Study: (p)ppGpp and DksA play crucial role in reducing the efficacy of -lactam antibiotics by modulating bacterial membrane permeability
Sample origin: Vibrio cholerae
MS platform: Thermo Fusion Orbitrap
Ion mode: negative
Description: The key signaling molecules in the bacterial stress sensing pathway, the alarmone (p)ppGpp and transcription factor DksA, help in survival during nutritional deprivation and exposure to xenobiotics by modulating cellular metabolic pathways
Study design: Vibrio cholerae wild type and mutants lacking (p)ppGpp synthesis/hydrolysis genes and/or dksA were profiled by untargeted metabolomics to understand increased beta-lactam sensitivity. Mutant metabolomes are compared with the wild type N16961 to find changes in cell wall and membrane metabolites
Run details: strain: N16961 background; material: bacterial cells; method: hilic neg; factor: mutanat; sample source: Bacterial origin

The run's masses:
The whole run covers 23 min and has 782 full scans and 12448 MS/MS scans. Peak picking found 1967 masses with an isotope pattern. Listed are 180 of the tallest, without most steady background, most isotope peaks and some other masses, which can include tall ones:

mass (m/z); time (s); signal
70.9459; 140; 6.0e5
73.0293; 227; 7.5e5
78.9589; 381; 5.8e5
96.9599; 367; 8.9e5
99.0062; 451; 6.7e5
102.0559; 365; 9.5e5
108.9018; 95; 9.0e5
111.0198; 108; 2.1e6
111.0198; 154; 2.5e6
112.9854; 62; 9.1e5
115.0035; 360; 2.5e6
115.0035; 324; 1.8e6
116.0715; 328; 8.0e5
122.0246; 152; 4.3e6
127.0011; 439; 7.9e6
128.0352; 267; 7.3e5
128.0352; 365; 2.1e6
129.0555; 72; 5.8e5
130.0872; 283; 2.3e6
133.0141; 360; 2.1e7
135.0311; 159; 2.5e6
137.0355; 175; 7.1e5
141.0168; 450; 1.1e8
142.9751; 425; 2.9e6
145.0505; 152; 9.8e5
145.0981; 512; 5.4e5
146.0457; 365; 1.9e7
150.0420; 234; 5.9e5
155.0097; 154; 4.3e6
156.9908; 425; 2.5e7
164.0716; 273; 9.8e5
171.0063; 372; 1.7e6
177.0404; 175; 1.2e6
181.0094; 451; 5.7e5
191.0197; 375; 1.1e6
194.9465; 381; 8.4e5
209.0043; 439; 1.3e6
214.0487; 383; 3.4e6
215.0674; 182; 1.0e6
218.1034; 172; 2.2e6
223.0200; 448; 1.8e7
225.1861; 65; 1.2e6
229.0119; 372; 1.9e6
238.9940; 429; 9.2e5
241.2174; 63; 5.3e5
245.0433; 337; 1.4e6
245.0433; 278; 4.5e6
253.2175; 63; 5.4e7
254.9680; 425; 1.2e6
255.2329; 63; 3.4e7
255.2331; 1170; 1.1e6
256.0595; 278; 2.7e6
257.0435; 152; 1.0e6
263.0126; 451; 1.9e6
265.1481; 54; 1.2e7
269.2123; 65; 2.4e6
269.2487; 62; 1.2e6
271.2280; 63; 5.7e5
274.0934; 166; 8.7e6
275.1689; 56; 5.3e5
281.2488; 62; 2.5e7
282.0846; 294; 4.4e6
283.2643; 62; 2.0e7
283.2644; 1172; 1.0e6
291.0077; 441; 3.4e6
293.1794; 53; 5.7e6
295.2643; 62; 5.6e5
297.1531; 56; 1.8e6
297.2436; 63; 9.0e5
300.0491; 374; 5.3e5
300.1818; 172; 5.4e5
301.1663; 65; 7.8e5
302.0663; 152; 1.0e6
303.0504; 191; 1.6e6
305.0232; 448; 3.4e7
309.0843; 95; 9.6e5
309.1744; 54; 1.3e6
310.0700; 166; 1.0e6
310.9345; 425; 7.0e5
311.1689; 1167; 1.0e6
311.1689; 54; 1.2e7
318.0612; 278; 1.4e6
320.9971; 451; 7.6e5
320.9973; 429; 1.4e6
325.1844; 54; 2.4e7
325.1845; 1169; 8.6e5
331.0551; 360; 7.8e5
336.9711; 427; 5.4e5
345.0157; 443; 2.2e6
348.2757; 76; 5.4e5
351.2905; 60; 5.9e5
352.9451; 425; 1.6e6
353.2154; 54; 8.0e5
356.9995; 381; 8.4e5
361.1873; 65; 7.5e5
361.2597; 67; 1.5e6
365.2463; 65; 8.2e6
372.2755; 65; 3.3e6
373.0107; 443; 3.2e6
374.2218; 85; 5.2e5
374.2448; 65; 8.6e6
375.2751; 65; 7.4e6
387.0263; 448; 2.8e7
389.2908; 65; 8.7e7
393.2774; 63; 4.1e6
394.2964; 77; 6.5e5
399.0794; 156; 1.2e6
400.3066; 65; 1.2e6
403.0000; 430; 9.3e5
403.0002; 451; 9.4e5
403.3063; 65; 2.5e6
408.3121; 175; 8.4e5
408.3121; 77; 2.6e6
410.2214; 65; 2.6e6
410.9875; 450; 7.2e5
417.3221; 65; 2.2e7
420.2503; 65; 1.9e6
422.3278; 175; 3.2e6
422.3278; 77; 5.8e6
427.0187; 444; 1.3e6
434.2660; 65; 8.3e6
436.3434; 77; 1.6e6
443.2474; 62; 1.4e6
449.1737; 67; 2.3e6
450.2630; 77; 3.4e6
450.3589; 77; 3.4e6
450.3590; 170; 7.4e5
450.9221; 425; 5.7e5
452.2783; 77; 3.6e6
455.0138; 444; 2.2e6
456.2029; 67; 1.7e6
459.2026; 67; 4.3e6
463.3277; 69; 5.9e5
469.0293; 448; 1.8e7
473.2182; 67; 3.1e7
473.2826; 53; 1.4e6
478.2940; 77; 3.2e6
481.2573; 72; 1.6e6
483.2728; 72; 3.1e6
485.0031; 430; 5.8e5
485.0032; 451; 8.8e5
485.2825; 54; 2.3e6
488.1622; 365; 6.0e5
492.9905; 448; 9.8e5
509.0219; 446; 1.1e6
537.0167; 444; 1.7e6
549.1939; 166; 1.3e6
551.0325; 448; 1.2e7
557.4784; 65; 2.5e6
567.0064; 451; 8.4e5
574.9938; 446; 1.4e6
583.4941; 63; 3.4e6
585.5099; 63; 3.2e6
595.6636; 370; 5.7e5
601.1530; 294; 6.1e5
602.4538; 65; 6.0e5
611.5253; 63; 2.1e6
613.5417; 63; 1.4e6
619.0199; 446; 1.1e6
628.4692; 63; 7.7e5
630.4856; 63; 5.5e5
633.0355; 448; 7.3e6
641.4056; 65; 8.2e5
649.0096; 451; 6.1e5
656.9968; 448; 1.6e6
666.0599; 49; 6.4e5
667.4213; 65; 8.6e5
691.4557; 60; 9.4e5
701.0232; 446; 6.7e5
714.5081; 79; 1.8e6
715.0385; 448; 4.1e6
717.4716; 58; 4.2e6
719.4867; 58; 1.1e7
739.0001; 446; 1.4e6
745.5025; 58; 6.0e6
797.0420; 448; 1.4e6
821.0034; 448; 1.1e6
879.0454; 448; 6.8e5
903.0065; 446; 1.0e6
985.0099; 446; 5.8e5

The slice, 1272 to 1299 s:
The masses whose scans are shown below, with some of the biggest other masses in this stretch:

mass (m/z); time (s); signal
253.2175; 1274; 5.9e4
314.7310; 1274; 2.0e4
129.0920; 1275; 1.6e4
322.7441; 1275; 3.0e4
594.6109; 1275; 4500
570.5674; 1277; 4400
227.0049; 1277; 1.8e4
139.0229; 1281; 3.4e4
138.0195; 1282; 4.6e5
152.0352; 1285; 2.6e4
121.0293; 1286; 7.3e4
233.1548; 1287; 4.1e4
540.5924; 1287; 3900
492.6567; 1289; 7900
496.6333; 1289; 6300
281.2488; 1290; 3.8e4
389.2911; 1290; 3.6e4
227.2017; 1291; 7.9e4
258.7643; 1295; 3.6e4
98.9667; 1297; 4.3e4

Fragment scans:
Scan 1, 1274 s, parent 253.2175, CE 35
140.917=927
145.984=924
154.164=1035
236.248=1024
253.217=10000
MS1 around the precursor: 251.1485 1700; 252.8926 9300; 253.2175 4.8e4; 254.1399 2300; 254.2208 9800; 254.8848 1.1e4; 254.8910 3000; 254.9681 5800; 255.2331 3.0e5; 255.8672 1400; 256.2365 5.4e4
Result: Best ion formula, uncertain: C16H29O2-.

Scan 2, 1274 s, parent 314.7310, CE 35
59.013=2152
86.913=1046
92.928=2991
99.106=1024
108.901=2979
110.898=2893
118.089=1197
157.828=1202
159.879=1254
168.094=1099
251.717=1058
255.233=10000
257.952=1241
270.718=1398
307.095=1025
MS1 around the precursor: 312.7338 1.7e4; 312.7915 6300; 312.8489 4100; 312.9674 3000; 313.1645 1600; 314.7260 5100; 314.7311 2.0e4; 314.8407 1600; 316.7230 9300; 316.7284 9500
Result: Reads as inorganic or metal-containing ion. Confidence 0.80.

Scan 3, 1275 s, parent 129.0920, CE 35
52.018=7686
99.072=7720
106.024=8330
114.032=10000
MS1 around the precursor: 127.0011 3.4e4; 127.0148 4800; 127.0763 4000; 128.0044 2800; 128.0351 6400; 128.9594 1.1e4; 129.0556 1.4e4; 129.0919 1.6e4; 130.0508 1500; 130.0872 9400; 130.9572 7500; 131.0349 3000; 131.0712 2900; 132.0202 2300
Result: Best ion formula, uncertain: C7H13O2-. Much of the strong signal is not assigned to this ion. The spectrum may be mixed.

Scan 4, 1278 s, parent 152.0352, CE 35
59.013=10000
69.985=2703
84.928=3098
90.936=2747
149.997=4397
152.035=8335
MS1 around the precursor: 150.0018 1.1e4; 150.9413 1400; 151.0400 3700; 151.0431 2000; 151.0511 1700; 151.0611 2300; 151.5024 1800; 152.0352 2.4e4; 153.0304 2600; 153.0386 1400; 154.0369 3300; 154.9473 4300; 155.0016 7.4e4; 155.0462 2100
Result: Composition C7H6NO3-; not identified further.

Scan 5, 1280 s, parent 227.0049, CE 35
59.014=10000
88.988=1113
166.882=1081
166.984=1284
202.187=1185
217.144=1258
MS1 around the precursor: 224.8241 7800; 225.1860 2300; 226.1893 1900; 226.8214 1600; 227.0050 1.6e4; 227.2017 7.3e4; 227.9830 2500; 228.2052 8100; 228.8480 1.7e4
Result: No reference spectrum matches. Tentative formulas, best first: C6H11O5S2-, score 0.21. The spectrum may be mixed.

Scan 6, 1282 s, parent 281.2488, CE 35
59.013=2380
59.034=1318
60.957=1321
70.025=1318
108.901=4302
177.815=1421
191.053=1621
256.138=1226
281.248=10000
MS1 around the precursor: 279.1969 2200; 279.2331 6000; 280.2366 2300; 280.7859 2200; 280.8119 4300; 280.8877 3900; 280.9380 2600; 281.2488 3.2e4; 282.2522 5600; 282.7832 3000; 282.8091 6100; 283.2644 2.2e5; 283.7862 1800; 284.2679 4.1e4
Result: Best ion formula, uncertain: C18H33O2-. A better scan would help confirm this. Much of the strong signal is not assigned to this ion.

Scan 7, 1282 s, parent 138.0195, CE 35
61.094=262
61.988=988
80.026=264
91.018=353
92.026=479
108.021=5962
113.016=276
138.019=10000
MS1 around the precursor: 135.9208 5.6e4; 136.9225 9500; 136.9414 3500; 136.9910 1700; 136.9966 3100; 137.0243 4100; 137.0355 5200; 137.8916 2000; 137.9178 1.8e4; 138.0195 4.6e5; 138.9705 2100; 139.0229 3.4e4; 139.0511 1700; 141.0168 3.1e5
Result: Composition C6H4NO3-; not identified further.

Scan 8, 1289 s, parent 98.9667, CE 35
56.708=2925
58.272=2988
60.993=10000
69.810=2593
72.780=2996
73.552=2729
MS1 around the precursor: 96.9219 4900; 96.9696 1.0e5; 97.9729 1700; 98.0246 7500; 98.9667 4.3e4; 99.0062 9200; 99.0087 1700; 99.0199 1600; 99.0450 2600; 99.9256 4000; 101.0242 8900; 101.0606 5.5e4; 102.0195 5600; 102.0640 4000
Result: Best ion formula, uncertain: CH2ClO3-. What was isolated is the M+2 isotope of that ion.

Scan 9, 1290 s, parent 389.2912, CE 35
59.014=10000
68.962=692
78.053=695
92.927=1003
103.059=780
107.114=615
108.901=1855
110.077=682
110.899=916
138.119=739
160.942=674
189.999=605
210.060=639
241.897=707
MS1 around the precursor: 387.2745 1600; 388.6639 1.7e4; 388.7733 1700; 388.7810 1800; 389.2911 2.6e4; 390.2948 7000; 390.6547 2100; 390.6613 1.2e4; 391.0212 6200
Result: Best ion formula, uncertain: C21H41O6-. A better scan would help confirm this. Confidence 0.88.
Peak assignments:
  m/z 59.014 C2H3O2-

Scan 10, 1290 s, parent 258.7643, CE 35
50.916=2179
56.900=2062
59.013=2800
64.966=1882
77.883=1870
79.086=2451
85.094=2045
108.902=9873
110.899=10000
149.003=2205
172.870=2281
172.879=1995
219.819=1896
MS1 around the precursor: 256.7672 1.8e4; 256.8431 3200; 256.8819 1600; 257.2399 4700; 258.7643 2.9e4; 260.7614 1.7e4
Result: Reads as inorganic or metal-containing ion. Confidence 0.65.

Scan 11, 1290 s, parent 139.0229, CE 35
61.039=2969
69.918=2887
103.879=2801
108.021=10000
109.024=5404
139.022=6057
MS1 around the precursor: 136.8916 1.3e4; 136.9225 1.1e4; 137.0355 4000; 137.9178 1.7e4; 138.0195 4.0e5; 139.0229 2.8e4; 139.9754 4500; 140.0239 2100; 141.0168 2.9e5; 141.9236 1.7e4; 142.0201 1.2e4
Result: Composition C6H4NO3-; not identified further. What was isolated is the M+1 isotope of that ion.

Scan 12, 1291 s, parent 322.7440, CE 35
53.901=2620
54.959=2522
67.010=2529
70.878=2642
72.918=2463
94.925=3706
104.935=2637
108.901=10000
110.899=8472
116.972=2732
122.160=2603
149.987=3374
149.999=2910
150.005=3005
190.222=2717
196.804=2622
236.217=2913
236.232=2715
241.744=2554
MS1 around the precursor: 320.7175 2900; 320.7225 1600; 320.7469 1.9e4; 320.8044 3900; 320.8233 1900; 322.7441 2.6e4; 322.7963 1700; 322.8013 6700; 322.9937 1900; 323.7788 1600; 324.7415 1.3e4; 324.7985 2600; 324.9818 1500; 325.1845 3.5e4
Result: Reads as inorganic or metal-containing ion. Confidence 0.65.

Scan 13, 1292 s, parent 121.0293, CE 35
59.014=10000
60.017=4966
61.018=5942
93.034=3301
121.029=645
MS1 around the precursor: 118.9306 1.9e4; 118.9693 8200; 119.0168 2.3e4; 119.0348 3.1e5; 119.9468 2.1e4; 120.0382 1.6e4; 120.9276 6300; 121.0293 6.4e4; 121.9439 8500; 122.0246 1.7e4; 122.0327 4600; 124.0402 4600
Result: Ion C7H5O2-, likely [M-H]- of C7H6O2; structure open.

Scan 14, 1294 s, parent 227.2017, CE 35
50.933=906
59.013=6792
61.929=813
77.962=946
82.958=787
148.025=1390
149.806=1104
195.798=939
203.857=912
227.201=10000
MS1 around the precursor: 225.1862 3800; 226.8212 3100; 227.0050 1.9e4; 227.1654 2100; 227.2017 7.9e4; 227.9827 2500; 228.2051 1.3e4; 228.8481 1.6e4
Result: Composition C14H27O2-; not identified further.

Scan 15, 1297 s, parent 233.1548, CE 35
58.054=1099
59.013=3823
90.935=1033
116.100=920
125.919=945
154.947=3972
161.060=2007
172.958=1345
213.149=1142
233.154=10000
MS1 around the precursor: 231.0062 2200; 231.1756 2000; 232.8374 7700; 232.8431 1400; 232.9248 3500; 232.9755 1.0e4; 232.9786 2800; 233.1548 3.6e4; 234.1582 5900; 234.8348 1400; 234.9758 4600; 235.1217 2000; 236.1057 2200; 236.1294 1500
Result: Best ion formula, uncertain: C15H21O2-.

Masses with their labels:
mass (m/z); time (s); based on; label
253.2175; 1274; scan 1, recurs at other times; tentatively C16H29O2- (perhaps background, or a peak's tail)
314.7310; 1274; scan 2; probably an inorganic or metal-containing ion
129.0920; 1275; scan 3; tentatively C7H13O2- (the spectrum may be mixed)
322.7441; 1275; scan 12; probably an inorganic or metal-containing ion
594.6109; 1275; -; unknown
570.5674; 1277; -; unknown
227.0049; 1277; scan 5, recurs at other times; unknown (perhaps background, or a peak's tail)
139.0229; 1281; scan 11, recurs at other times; perhaps an isotope peak of C6H4NO3- (perhaps background, or a peak's tail)
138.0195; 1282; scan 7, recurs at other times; probably C6H4NO3- (perhaps background, or a peak's tail)
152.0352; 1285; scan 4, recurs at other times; probably C7H6NO3- (perhaps background, or a peak's tail)
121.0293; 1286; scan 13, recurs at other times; probably C7H6O2 [M-H]- (perhaps background, or a peak's tail)
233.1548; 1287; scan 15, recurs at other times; tentatively C15H21O2- (perhaps background, or a peak's tail)
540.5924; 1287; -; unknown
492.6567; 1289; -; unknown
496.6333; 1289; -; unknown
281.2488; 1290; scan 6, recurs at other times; tentatively C18H33O2- (the spectrum may be mixed) (perhaps background, or a peak's tail)
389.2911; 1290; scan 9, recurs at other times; tentatively C21H41O6- (perhaps background, or a peak's tail)
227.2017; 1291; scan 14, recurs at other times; probably C14H27O2- (perhaps background, or a peak's tail)
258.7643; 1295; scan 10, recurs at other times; probably an inorganic or metal-containing ion (perhaps background, or a peak's tail)
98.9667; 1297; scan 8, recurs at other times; perhaps an isotope peak of CH2ClO3- (perhaps background, or a peak's tail)